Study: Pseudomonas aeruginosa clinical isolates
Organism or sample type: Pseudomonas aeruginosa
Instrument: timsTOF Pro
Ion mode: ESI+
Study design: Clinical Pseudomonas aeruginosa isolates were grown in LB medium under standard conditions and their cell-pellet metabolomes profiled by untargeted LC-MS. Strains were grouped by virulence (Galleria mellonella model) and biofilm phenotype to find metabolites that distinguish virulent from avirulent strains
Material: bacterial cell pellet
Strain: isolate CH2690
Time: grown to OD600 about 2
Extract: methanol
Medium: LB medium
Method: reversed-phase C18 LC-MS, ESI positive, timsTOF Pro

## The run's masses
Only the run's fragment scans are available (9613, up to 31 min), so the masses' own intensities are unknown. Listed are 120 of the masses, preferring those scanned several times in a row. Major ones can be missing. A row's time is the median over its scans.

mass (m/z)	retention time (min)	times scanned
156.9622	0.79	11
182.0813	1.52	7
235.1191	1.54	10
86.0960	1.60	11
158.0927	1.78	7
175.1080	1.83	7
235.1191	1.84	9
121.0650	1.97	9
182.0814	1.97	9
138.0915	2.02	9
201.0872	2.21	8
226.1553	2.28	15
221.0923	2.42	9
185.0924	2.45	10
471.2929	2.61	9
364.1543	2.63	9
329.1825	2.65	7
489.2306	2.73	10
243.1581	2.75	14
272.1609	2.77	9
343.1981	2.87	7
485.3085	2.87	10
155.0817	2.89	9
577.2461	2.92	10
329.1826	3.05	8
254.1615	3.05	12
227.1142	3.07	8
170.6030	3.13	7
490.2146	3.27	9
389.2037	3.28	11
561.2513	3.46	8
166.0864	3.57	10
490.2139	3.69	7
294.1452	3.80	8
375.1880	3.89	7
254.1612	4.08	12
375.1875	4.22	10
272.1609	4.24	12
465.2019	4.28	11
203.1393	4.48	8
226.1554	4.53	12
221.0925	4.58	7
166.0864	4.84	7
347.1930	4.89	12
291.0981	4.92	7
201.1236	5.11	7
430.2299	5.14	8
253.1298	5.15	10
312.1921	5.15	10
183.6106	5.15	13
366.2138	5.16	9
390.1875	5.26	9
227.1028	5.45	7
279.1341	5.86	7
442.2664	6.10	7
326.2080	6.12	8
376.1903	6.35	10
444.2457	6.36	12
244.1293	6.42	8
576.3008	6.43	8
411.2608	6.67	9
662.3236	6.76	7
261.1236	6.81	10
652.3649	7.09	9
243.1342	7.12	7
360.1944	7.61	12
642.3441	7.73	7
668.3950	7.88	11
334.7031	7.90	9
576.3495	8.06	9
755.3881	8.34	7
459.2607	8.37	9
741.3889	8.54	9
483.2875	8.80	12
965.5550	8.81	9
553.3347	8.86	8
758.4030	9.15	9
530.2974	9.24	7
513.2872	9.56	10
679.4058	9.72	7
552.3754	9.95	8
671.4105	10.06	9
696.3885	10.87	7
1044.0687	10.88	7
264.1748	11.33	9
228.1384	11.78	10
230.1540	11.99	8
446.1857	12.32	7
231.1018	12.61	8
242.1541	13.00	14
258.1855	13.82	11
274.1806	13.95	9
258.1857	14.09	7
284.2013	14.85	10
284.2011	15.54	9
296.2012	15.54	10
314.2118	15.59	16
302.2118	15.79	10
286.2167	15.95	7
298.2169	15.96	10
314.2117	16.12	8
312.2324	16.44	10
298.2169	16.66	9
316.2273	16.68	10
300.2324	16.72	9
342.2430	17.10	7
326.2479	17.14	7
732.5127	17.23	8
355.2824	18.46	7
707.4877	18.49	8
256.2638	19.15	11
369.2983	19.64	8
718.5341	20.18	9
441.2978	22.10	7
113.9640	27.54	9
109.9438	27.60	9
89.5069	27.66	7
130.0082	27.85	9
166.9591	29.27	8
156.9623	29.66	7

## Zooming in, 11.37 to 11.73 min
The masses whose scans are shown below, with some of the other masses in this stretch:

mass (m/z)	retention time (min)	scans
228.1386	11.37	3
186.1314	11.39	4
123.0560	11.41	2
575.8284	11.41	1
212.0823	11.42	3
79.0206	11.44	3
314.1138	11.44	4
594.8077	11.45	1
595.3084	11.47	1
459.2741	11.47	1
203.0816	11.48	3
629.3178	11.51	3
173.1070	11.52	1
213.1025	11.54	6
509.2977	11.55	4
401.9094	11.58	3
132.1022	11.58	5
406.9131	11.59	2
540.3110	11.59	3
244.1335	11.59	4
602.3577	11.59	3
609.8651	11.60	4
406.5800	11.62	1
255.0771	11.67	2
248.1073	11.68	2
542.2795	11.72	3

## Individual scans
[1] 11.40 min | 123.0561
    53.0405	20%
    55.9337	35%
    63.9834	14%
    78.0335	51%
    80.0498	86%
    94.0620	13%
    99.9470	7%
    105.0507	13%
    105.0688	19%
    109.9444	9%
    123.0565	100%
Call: Losses from the precursor: HNCO to 80.0498, CH3NO to 78.0335, C3H9N to 63.9834. Small ions: 80.0498 C5H6N+, 78.0335 C5H4N+.

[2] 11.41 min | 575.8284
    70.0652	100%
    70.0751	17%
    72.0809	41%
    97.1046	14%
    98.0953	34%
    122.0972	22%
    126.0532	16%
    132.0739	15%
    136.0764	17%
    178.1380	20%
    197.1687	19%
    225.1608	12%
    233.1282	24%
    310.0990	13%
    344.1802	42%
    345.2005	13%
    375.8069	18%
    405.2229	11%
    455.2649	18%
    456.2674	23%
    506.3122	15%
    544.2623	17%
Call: Small ions: 136.0764 C8H10NO+, 122.0972 C8H12N+, 72.0809 C4H10N+, 70.0652 C4H8N+.

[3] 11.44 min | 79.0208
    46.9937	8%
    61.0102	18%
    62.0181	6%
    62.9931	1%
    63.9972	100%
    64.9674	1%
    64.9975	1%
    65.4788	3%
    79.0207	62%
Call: [M+H]+ of C2H6OS, probably Dimethyl sulfoxide, C[S+](C)[O-].
Fragment ions:
m/z 61.0102 C2H5S+ (loss of H2O)
m/z 79.0207 C2H7OS+ precursor
Ranked candidates for C2H6OS [M+H]+:
Dimethyl sulfoxide, C[S+](C)[O-] 78%
none of these 22%

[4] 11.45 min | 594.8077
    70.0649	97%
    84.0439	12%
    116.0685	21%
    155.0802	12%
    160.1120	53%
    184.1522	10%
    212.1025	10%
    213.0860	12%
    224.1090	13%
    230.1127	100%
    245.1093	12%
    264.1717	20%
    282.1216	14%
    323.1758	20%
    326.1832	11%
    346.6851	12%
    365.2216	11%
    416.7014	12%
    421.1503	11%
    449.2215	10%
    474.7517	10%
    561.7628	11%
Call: Small ions: 160.1120 C11H14N+, 84.0439 C4H6NO+, 70.0649 C4H8N+.

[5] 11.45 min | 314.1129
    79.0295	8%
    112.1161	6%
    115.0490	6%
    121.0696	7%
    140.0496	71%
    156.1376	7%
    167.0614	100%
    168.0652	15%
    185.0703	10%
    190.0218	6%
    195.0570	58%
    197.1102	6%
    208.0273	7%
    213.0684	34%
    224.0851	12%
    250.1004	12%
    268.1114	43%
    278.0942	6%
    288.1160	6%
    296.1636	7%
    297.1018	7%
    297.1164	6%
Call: The ion is C16H16N3O4+. A better scan would help confirm this.

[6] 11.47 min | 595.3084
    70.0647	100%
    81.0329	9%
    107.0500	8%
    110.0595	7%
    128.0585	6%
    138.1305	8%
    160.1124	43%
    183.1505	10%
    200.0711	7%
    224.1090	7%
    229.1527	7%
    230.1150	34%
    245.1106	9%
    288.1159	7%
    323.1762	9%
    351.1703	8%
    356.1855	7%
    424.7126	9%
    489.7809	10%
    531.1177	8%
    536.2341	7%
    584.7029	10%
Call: Small ions: 160.1124 C11H14N+, 70.0647 C4H8N+.

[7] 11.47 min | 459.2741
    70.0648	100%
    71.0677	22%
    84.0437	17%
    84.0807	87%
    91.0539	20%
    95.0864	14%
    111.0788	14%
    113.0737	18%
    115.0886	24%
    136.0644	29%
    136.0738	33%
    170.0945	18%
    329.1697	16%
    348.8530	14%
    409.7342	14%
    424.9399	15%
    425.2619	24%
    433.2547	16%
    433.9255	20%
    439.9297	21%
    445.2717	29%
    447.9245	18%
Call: Small ions: 91.0539 C7H7+, 84.0807 C5H10N+, 70.0648 C4H8N+.

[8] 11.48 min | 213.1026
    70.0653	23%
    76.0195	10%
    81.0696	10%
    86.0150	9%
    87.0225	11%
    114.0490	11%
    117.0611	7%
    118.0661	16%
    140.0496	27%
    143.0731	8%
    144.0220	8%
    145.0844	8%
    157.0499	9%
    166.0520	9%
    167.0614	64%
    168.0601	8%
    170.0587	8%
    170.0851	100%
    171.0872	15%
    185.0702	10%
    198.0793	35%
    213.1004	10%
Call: Ion C13H13N2O+, likely [M+H]+ of C13H12N2O; structure open.
Fragment ions:
m/z 70.0653 C4H8N+
m/z 81.0696 C6H9+
m/z 118.0661 C8H8N+ (loss of C5H5NO)
m/z 140.0496 C10H6N+ (loss of C3H7NO)
m/z 167.0614 C11H7N2+ (loss of C2H6O)
m/z 185.0702 C11H9N2O+ (loss of C2H4)
m/z 198.0793 C12H10N2O+•
m/z 213.1004 C13H13N2O+ precursor
Ranked candidates for C13H12N2O [M+H]+:
Harmine, COc1ccc2c(c1)[nH]c1c(C)nccc12 25%
6-Methoxyharman, COc1ccc2[nH]c3c(C)nccc3c2c1 14%
COc1ccc2nc3c(C)[nH]ccc-3c2c1 (in silico) 3%
none of these 58%

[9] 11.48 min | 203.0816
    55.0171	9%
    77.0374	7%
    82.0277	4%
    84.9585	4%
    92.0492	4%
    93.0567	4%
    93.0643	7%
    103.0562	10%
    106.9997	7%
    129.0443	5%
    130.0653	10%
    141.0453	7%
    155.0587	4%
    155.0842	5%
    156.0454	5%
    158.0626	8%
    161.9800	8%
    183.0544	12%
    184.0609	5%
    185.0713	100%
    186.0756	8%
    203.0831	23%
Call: [M+H]+ of C11H10N2O2, probably Vasicinone, O=c1c2ccccc2nc2n1CCC2O. Class: Diazanaphthalenes. A better scan would help confirm this.
Fragment ions:
m/z 55.0171 C3H3O+
m/z 92.0492 C6H6N+
m/z 129.0443 C8H5N2+ (loss of C3H6O2)
m/z 130.0653 C9H8N+ (loss of C2H3NO2)
m/z 141.0453 C9H5N2+ (loss of C2H6O2)
m/z 156.0454 C10H6NO+ (loss of CH5NO)
m/z 185.0713 C11H9N2O+ (loss of H2O)
m/z 203.0831 C11H11N2O2+ precursor
Ranked candidates for C11H10N2O2 [M+H]+:
Vasicinone, O=c1c2ccccc2nc2n1CCC2O 81%
none of these 19%

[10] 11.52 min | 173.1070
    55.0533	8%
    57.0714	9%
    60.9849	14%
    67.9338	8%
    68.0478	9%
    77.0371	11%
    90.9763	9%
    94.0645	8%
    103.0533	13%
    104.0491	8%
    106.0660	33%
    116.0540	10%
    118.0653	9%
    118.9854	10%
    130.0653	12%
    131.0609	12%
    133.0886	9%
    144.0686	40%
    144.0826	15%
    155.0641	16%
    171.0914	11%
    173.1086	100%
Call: Tentative composition C11H13N2+.

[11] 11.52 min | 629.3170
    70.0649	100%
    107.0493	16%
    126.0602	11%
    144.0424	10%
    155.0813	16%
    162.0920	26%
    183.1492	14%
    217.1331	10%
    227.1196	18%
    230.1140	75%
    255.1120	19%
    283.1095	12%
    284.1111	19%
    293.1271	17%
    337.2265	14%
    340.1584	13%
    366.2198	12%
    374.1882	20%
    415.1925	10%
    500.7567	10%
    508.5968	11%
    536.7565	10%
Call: Small ions: 107.0493 C7H7O+, 70.0649 C4H8N+.

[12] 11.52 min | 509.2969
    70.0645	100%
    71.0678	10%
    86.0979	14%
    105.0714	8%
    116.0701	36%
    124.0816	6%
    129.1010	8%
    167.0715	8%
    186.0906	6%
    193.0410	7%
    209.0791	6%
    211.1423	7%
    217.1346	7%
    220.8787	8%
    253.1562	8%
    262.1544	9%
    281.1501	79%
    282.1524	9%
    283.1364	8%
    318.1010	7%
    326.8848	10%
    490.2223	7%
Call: Ion C25H41N4O7+, likely [M+H]+ of C25H40N4O7; structure open. A better scan would help confirm this.
Fragment ions:
m/z 70.0645 C4H8N+
m/z 116.0701 C5H10NO2+
m/z 217.1346 C13H17N2O+
m/z 262.1544 C14H20N3O2+
m/z 281.1501 C14H21N2O4+

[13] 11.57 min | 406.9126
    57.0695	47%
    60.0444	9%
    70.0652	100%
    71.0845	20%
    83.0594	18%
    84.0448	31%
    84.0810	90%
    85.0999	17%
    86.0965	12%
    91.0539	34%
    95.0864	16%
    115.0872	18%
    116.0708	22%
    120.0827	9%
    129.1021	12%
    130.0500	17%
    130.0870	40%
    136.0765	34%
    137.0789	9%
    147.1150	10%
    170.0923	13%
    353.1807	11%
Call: Small ions: 170.0923 C7H12N3O2+, 136.0765 C8H10NO+, 130.0870 C6H12NO2+, 130.0500 C5H8NO3+, 129.1021 C6H13N2O+, 116.0708 C5H10NO2+, 115.0872 C5H11N2O+, 91.0539 C7H7+, 86.0965 C5H12N+, 84.0810 C5H10N+, 84.0448 C4H6NO+, 70.0652 C4H8N+, 60.0444 C2H6NO+, 57.0695 C4H9+.

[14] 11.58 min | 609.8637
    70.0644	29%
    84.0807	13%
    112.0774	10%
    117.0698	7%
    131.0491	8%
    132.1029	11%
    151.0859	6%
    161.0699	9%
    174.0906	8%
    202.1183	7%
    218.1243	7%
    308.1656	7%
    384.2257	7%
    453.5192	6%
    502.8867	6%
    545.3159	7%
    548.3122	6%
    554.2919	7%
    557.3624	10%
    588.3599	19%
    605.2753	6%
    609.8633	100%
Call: Small ions: 117.0698 C9H9+, 84.0807 C5H10N+.

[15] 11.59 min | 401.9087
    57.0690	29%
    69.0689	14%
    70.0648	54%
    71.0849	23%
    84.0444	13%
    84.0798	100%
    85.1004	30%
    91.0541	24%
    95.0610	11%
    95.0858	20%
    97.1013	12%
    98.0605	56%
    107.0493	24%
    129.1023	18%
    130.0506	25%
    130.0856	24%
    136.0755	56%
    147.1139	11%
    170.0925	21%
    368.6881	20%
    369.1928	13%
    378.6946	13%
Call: Small ions: 170.0925 C7H12N3O2+, 130.0506 C5H8NO3+, 129.1023 C6H13N2O+, 107.0493 C7H7O+, 98.0605 C5H8NO+, 97.1013 C7H13+, 95.0858 C7H11+, 95.0610 C5H7N2+, 91.0541 C7H7+, 84.0444 C4H6NO+, 70.0648 C4H8N+.

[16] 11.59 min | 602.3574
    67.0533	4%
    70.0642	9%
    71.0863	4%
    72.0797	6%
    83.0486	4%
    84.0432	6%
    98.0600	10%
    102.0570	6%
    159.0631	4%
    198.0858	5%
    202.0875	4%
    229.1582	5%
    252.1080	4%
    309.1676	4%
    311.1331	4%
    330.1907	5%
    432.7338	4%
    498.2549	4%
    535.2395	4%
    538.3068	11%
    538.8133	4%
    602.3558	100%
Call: Small ions: 98.0600 C5H8NO+, 71.0863 C5H11+.

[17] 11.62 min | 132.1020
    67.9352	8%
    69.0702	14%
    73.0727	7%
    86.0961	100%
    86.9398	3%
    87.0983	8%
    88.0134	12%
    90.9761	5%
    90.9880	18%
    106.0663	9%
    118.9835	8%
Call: Tentatively Leucine, CC(C)CC(N)C(=O)O or a related isomer (C6H13NO2, [M+H]+). Class: Carboxylic acids and derivatives. A better scan would help confirm this.
Fragment ions:
m/z 69.0702 C5H9+ (loss of CH5NO2)
m/z 86.0961 C5H12N+ (loss of CH2O2)

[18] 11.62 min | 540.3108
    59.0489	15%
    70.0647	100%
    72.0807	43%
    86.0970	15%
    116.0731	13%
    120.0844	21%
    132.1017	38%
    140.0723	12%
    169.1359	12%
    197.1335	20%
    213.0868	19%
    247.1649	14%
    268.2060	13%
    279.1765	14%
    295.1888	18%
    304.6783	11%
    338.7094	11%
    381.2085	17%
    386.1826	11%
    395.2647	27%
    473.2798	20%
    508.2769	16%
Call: Small ions: 86.0970 C5H12N+, 72.0807 C4H10N+, 70.0647 C4H8N+, 59.0489 C3H7O+.

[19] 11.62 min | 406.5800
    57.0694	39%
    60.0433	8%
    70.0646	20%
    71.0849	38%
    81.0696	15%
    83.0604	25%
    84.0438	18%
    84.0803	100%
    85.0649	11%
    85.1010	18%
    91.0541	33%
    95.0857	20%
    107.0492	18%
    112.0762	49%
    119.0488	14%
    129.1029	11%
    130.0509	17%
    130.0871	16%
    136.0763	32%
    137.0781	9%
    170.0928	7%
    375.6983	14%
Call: Small ions: 136.0763 C8H10NO+, 130.0871 C6H12NO2+, 129.1029 C6H13N2O+, 112.0762 C6H10NO+, 107.0492 C7H7O+, 95.0857 C7H11+, 91.0541 C7H7+, 85.1010 C6H13+, 85.0649 C5H9O+, 84.0803 C5H10N+, 84.0438 C4H6NO+, 83.0604 C4H7N2+, 81.0696 C6H9+, 71.0849 C5H11+, 70.0646 C4H8N+, 57.0694 C4H9+.

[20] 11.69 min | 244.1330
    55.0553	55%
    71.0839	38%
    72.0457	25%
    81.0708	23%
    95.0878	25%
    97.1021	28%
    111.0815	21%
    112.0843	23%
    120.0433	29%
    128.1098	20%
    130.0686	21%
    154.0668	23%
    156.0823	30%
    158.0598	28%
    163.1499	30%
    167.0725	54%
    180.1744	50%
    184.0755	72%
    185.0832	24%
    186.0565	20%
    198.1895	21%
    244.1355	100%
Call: No confident match or formula.

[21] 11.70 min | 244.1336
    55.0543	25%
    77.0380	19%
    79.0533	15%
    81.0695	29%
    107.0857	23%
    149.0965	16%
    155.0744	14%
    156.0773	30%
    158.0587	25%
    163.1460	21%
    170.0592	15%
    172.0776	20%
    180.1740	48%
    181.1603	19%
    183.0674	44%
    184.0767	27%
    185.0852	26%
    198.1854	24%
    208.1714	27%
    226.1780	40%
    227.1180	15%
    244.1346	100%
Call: Small ions: 149.0965 C10H13O+, 107.0857 C8H11+, 81.0695 C6H9+, 77.0380 C6H5+, 55.0543 C4H7+.

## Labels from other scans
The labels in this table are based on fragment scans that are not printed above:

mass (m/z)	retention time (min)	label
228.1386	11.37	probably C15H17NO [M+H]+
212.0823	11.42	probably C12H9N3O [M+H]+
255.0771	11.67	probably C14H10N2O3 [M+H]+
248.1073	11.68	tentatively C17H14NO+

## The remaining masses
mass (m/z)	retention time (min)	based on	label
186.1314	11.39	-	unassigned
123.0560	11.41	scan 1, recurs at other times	unassigned (perhaps background, or a peak's tail)
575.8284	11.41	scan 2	unassigned
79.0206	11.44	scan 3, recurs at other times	likely Dimethyl sulfoxide, C2H6OS [M+H]+, usually a lab contaminant (perhaps background, or a peak's tail)
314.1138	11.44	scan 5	probably C16H16N3O4+
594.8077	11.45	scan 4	unassigned
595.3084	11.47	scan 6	unassigned
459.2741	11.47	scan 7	unassigned
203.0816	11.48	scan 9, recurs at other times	likely Vasicinone, C11H10N2O2 [M+H]+ (perhaps background, or a peak's tail)
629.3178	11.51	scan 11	unassigned
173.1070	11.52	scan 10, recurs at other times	tentatively C11H13N2+ (perhaps background, or a peak's tail)
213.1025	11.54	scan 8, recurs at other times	probably C13H12N2O [M+H]+ (perhaps background, or a peak's tail)
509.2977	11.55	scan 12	probably C25H40N4O7 [M+H]+
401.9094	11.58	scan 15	unassigned
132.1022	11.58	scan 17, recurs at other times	tentatively Leucine or an isomer, C6H13NO2 [M+H]+ (perhaps background, or a peak's tail)
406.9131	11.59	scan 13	unassigned
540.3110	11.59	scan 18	unassigned
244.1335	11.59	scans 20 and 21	unassigned
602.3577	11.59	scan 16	unassigned
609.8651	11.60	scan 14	unassigned
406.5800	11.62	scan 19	unassigned
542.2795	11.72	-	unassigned